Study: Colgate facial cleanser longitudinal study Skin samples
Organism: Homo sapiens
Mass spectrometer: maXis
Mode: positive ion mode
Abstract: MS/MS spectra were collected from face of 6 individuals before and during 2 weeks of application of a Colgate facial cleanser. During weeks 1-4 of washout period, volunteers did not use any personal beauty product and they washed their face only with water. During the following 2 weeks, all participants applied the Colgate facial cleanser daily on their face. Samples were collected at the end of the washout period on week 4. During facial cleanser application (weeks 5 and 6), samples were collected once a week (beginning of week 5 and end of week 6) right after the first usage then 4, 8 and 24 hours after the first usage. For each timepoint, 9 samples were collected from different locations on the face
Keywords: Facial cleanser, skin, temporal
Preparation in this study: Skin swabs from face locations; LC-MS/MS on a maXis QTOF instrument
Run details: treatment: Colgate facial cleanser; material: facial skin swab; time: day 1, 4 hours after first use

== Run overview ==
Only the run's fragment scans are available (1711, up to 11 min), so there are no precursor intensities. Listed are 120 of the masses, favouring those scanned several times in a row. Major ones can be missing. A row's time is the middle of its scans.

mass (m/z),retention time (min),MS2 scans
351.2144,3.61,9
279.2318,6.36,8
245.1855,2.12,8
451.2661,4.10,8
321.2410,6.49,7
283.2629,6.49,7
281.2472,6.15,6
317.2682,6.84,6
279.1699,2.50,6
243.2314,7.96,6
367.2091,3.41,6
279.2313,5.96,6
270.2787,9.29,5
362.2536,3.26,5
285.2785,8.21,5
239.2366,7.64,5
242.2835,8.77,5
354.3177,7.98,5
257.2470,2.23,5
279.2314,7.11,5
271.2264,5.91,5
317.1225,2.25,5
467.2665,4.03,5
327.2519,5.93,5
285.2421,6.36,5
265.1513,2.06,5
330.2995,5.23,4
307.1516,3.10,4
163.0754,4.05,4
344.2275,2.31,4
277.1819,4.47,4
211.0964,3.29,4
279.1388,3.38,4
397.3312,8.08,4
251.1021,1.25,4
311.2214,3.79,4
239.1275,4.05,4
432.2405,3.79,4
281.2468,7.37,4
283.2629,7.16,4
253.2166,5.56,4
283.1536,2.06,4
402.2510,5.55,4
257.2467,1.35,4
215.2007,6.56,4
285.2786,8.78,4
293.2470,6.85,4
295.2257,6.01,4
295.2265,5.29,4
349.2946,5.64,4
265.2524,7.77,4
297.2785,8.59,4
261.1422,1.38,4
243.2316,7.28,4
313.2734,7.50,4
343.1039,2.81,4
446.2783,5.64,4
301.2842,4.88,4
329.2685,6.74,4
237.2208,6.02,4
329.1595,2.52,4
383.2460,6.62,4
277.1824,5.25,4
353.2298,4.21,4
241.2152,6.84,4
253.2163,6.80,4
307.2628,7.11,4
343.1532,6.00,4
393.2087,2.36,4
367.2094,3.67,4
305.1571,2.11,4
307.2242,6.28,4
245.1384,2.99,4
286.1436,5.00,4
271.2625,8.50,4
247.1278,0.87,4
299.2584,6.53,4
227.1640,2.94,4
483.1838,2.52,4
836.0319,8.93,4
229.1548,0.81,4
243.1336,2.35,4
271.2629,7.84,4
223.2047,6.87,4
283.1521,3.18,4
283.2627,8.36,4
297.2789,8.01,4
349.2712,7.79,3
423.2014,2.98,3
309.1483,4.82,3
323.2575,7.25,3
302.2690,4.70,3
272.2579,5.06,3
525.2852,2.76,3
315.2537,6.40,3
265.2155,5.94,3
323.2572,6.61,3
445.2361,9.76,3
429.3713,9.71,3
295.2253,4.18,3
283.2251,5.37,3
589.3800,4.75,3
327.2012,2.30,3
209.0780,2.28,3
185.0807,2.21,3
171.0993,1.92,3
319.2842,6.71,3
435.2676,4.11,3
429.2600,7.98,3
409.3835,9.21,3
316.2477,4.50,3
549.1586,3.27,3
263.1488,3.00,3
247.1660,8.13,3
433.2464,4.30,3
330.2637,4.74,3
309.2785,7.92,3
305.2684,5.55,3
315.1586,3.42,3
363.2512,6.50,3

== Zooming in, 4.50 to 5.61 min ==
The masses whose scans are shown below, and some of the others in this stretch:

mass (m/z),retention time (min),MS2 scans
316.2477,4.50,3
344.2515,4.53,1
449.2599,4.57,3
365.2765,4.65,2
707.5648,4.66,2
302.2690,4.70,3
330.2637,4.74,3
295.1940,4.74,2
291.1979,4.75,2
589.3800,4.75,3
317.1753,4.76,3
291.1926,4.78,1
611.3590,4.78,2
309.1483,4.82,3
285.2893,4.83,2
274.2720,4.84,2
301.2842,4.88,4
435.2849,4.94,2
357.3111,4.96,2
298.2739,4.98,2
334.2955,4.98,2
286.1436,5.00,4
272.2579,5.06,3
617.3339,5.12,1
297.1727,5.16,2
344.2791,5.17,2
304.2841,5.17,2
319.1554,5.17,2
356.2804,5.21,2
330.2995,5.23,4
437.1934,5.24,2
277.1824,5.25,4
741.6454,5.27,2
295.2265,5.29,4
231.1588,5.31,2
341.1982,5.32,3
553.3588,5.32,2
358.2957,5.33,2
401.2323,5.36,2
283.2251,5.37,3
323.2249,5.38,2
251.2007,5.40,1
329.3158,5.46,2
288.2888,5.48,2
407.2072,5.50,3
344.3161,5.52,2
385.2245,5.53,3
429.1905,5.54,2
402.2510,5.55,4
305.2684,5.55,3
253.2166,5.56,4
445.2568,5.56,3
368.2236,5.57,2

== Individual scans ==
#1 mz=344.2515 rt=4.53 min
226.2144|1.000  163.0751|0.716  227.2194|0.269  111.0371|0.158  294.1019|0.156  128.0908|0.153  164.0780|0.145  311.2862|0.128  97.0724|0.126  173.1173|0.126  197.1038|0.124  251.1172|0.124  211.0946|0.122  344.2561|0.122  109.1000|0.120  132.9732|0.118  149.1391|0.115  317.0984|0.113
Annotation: Small ions: 149.1391 C5H17N4O+. Ranked ion formulas (unconfirmed): C17H34N3O4+ 0.44. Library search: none.

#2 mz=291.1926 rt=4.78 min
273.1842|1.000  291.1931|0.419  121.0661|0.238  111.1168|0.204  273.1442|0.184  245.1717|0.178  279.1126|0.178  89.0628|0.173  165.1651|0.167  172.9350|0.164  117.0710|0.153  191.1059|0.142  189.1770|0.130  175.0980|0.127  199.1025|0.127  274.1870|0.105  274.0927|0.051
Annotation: Composition C18H27O3+; not identified further. This scan alone may not settle the call.

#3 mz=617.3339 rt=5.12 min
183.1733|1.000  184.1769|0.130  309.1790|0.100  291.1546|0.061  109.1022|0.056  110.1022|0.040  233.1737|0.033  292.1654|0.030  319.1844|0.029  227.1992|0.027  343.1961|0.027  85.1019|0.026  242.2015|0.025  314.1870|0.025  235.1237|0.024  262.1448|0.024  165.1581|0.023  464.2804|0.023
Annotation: Composition C28H57O10S2+; not identified further. Confidence 0.96.
Peaks: 183.1733 C12H23O+; 109.1022 C8H13+

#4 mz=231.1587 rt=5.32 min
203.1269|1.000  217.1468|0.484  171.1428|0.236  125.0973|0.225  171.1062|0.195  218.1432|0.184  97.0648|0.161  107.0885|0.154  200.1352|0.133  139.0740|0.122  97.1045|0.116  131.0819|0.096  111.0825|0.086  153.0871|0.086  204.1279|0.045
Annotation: Best ion formula, uncertain: C12H23O4+. This scan alone may not settle the call.

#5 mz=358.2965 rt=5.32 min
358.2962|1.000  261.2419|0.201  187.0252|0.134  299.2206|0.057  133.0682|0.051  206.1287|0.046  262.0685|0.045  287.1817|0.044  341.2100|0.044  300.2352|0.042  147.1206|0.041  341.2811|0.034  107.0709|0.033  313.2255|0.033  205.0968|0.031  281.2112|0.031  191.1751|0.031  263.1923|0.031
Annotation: Best ion formula, uncertain: C20H40NO4+. This scan alone may not settle the call.

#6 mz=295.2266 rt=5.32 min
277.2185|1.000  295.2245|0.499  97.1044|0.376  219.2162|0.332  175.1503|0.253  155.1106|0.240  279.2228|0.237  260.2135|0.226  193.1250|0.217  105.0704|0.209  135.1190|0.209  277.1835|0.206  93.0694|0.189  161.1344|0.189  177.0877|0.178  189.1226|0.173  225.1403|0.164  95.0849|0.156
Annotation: Composition C18H31O3+; not identified further. Much of the strong signal is not assigned to this ion.

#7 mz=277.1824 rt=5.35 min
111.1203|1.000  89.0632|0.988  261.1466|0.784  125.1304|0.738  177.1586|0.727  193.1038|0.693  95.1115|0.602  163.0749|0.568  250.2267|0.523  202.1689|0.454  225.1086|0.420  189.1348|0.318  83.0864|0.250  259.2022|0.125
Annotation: Best ion formula, uncertain: C14H29O3S+. This scan alone may not settle the call. Much of the strong signal is not assigned to this ion.

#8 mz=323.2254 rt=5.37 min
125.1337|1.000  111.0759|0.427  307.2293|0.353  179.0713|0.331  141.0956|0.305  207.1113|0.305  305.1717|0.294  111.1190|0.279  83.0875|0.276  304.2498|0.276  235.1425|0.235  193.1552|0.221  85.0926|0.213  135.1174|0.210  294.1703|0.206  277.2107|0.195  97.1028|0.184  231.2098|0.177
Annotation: Small ions: 135.1174 C10H15+. No confident formula. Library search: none.

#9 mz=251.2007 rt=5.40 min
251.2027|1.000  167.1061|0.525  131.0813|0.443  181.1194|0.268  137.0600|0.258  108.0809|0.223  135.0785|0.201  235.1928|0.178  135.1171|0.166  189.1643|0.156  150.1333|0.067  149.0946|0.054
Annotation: Small ions: 135.1171 C10H15+. No confident formula. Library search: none.

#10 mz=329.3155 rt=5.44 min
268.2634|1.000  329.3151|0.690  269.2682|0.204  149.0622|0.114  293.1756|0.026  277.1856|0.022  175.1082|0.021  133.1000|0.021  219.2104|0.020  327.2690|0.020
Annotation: C19H41N2O2+; most likely C19H40N2O2 as [M+H]+. No structure assigned. This scan alone may not settle the call. Confidence 0.90.
Possible structures for C19H40N2O2 [M+H]+ (probability): N,N-dimethyl-3-(tetradecanoylamino)propan-1-amine oxide, CCCCCCCCCCCCCC(=O)NCCC[N+](C)(C)[O-] (0.42); none of these (0.58)
Peaks: 329.3151 precursor; 268.2634 C17H34NO+ loss of C2H7NO

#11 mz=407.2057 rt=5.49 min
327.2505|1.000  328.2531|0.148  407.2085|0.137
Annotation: C17H36NaO7S+; most likely C17H36O7S as [M+Na]+. No structure assigned. Confidence 0.87. Class: Organic sulfuric acids and derivatives. This scan alone may not settle the call.
Possible structures for C17H36O7S [M+Na]+ (probability): 2-[2-(2-undecoxyethoxy)ethoxy]ethyl hydrogen sulfate, CCCCCCCCCCCOCCOCCOCCOS(=O)(=O)O (0.38); none of these (0.62)
Peaks: 407.2085 precursor; 327.2505 C17H36NaO4+ loss of SO3

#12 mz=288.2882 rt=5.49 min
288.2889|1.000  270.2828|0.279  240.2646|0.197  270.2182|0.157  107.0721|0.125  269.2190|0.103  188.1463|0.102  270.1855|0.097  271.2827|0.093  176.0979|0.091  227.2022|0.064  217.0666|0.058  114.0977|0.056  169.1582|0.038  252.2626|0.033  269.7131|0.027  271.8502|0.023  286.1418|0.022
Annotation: Composition C17H38NO2+; not identified further. This scan alone may not settle the call.

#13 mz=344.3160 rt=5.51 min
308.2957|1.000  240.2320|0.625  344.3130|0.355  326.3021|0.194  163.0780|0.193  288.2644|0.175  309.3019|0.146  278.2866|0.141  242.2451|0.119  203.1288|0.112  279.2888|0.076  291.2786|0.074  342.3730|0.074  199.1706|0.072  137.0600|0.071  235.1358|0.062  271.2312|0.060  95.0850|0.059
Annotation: C20H42NO3+; most likely C20H41NO3 as [M+H]+. No structure assigned. Confidence 0.79.
Possible structures for C20H41NO3 [M+H]+ (probability): 12-hydroxy-N-(2-hydroxyethyl)octadecanamide, CCCCCCC(O)CCCCCCCCCCC(=O)NCCO (0.10); none of these (0.90)
Peaks: 344.3130 precursor; 326.3021 C20H40NO2+ loss of H2O; 308.2957 C20H38NO+ loss of 2 H2O; 240.2320 C15H30NO+; 95.0850 C7H11+

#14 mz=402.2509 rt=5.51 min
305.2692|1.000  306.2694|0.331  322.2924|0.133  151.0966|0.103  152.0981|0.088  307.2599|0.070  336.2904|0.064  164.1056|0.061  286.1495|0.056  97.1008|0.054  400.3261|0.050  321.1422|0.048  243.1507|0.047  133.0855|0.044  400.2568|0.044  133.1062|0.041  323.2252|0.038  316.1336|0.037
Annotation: Comes out with scan 11, and the two masses fit one molecule, C17H36O7S, as [M+Na]+ there and [M+NH4]+ here. The ion is then C17H40NO7S+.
Possible structures for C17H36O7S [M+NH4]+ (probability): 2-[2-(2-undecoxyethoxy)ethoxy]ethyl hydrogen sulfate, CCCCCCCCCCCOCCOCCOCCOS(=O)(=O)O (0.47); none of these (0.53)
Peaks: 305.2692 C17H37O4+ loss of H3NO3S; 164.1056 C10H14NO+; 151.0966 C6H15O4+; 133.0855 C6H13O3+; 97.1008 C7H13+

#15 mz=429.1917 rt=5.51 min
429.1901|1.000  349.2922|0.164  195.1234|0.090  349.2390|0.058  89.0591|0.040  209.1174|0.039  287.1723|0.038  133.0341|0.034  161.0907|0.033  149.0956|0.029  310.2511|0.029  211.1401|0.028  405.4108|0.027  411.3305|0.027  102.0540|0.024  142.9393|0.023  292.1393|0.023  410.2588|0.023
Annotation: Appears at about the same time as scan 11, and the two masses fit one molecule, C17H36O7S, as [M+Na]+ there and [M+2Na-H]+ here. From this scan alone: Small ions: 161.0907 C6H13N2O3+, 102.0540 C4H8NO2+, 89.0591 C4H9O2+. Possible markers: 89.0591 (polyethylene glycol unit). No confident formula. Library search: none.

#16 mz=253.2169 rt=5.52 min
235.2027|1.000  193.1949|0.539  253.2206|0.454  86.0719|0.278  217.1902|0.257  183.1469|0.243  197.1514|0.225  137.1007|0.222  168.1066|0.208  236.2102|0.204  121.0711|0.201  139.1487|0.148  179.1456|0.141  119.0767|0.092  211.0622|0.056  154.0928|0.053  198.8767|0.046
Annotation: C16H29O2+; most likely C16H28O2 as [M+H]+. No structure assigned.

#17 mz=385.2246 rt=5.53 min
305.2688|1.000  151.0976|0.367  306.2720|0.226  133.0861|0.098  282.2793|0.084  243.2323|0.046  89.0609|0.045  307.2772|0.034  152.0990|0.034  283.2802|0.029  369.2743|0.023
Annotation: Comes out with scan 11, and together they fit one molecule, C17H36O7S, as [M+Na]+ there and [M+H]+ here. Tentatively 2-[2-(2-undecoxyethoxy)ethoxy]ethyl hydrogen sulfate, CCCCCCCCCCCOCCOCCOCCOS(=O)(=O)O or a related isomer (C17H36O7S, [M+H]+). Confidence 0.62. Class: Organic sulfuric acids and derivatives. This scan alone may not settle the call.
Peaks: 305.2688 C17H37O4+ loss of SO3; 243.2323 C15H31O2+; 133.0861 C6H13O3+; 89.0609 C4H9O2+

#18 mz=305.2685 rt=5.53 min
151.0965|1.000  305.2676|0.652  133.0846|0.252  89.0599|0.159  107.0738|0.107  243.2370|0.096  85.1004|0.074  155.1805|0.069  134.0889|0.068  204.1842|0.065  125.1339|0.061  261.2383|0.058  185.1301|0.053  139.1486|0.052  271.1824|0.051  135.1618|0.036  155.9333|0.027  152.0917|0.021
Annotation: C17H37O4+; most likely C17H36O4 as [M+H]+. No structure assigned. This scan alone may not settle the call. Confidence 0.89.
Peaks: 305.2676 precursor; 151.0965 C6H15O4+; 139.1486 C10H19+; 85.1004 C6H13+

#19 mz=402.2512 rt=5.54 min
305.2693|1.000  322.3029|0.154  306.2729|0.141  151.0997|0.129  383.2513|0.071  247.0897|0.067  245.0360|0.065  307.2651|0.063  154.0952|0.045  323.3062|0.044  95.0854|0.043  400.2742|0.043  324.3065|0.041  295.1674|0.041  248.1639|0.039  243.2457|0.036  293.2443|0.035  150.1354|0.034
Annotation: Elutes with scan 17, and the two masses fit one molecule, C17H36O7S, as [M+H]+ there and [M+NH4]+ here. So this ion is probably C17H40NO7S+.
Possible structures for C17H36O7S [M+NH4]+ (probability): 2-[2-(2-undecoxyethoxy)ethoxy]ethyl hydrogen sulfate, CCCCCCCCCCCOCCOCCOCCOS(=O)(=O)O (0.34); none of these (0.66)
Peaks: 305.2693 C17H37O4+ loss of H3NO3S; 95.0854 C7H11+

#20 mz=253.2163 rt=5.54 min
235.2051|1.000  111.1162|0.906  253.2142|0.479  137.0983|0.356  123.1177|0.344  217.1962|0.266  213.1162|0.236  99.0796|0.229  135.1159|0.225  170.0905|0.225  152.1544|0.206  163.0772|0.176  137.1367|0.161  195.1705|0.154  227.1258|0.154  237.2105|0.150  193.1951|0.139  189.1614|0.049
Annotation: C16H29O2+; most likely C16H28O2 as [M+H]+. No structure assigned. Confidence 0.88.
Peaks: 253.2142 precursor; 235.2051 C16H27O+ loss of H2O; 217.1962 C16H25+ loss of 2 H2O; 193.1951 C14H25+ loss of C2H4O2; 135.1159 C10H15+; 123.1177 C9H15+; 111.1162 C8H15+; 99.0796 C6H11O+

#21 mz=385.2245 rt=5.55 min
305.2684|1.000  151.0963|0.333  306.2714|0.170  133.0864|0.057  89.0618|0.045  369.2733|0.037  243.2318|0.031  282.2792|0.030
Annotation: Comes out with scan 11, and the two masses fit one molecule, C17H36O7S, as [M+Na]+ there and [M+H]+ here. Tentatively 2-[2-(2-undecoxyethoxy)ethoxy]ethyl hydrogen sulfate, CCCCCCCCCCCOCCOCCOCCOS(=O)(=O)O or a related isomer (C17H36O7S, [M+H]+). Confidence 0.62. Class: Organic sulfuric acids and derivatives.
Peaks: 305.2684 C17H37O4+ loss of SO3; 151.0963 C6H15O4+; 133.0864 C6H13O3+

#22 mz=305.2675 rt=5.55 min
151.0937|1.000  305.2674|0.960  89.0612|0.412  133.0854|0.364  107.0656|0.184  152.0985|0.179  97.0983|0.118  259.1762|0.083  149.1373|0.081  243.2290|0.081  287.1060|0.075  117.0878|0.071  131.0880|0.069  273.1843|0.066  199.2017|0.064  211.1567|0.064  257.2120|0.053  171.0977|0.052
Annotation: Composition C17H37O4+; not identified further. This scan alone may not settle the call.

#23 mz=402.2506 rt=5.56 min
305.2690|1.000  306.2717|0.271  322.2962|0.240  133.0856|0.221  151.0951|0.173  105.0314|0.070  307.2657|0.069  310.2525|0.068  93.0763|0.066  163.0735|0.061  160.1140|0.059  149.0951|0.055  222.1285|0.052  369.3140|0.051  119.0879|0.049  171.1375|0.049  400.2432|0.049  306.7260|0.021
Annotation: Elutes with scan 17, and together they fit one molecule, C17H36O7S, as [M+H]+ there and [M+NH4]+ here. That would make the ion C17H40NO7S+.
Possible structures for C17H36O7S [M+NH4]+ (probability): 2-[2-(2-undecoxyethoxy)ethoxy]ethyl hydrogen sulfate, CCCCCCCCCCCOCCOCCOCCOS(=O)(=O)O (0.47); none of these (0.53)
Peaks: 305.2690 C17H37O4+ loss of H3NO3S; 171.1375 C10H19O2+; 160.1140 C8H18NS+; 151.0951 C6H15O4+; 149.0951 C10H13O+; 133.0856 C6H13O3+; 119.0879 C6H15S+

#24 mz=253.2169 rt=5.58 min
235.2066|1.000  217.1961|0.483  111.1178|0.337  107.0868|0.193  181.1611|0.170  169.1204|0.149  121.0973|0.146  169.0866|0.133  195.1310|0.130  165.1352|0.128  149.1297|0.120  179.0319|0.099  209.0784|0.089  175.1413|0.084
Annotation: C16H29O2+; most likely C16H28O2 as [M+H]+. No structure assigned. Confidence 0.79.
Possible structures for C16H28O2 [M+H]+ (probability): 5-[3-(2,4-diethylcyclopentyl)propyl]oxolan-2-one, CCC1CC(CC)C(CCCC2CCC(=O)O2)C1 (0.17); 7-[2-(4-methylcyclohexyl)propyl]oxepan-2-one, CC1CCC(C(C)CC2CCCCC(=O)O2)CC1 (0.10); 16-methyl-1-oxacyclohexadec-7-en-2-one, CC1CCCCCCCC=CCCCCC(=O)O1 (0.09); 15-ethyl-1-oxacyclopentadec-7-en-2-one, CCC1CCCCCCC=CCCCCC(=O)O1 (0.06); none of these (0.58)
Peaks: 235.2066 C16H27O+ loss of H2O; 217.1961 C16H25+ loss of 2 H2O; 111.1178 C8H15+

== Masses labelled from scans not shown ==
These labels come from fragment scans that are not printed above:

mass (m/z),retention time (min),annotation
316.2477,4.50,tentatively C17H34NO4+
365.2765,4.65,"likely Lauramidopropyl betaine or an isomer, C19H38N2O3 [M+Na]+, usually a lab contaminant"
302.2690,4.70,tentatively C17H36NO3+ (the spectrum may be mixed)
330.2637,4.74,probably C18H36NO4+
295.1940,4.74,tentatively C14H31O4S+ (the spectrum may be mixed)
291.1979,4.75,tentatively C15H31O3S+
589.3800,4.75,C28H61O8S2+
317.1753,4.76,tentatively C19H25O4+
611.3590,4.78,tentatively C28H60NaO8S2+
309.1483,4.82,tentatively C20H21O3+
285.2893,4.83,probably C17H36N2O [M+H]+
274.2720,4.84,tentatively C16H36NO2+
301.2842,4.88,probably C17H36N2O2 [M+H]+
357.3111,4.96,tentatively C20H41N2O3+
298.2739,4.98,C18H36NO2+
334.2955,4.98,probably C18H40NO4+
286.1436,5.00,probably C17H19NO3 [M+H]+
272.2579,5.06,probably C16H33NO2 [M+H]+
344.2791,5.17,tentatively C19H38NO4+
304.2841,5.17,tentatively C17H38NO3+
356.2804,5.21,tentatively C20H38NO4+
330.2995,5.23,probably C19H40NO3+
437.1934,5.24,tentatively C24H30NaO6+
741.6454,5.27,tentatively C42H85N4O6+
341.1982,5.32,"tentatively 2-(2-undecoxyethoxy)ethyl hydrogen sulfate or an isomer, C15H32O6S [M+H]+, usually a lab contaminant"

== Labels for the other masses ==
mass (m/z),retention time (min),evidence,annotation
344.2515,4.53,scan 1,unknown
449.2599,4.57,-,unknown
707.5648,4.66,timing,"probably [2M+Na]+ of the molecule that gives 365.2765 (likely Lauramidopropyl betaine or an isomer), usually a lab contaminant"
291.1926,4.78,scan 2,probably C18H27O3+
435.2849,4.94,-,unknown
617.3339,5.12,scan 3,C28H57O10S2+
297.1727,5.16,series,"probably an ethoxylated polymer, one of a series 44.026 Da apart in neutral mass"
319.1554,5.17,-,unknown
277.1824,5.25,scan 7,tentatively C14H29O3S+ (the spectrum may be mixed)
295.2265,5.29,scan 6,probably C18H31O3+ (the spectrum may be mixed)
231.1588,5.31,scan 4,tentatively C12H23O4+
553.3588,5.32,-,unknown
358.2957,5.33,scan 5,tentatively C20H40NO4+
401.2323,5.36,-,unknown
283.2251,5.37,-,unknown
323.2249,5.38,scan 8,unknown
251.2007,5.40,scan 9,unknown
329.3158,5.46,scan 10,probably C19H40N2O2 [M+H]+
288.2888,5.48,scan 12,probably C17H38NO2+
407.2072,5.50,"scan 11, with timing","probably [M+Na]+ of the molecule that gives 385.2245 (C17H36O7S), usually a lab contaminant"
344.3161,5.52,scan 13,probably C20H41NO3 [M+H]+
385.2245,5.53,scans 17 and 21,"tentatively 2-[2-(2-undecoxyethoxy)ethoxy]ethyl hydrogen sulfate or an isomer, C17H36O7S [M+H]+, usually a lab contaminant"
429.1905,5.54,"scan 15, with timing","probably [M+2Na-H]+ of the molecule that gives 385.2245 (C17H36O7S), usually a lab contaminant"
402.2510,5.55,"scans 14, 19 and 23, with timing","probably [M+NH4]+ of the molecule that gives 385.2245 (C17H36O7S), usually a lab contaminant"
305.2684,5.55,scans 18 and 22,probably C17H36O4 [M+H]+
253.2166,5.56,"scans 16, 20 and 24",probably C16H28O2 [M+H]+
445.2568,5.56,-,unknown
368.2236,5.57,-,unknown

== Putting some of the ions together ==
- At 4.65 min, 2 masses probably come from one molecule, likely Lauramidopropyl betaine or an isomer (C19H38N2O3), usually a lab contaminant: 365.2765 [M+Na]+ and 707.5648 [2M+Na]+.
- At 5.53 min, 4 masses probably come from one molecule, tentatively 2-[2-(2-undecoxyethoxy)ethoxy]ethyl hydrogen sulfate or an isomer (C17H36O7S), usually a lab contaminant: 385.2245 [M+H]+, 407.2072 [M+Na]+, 402.2510 [M+NH4]+ and 429.1905 [M+2Na-H]+.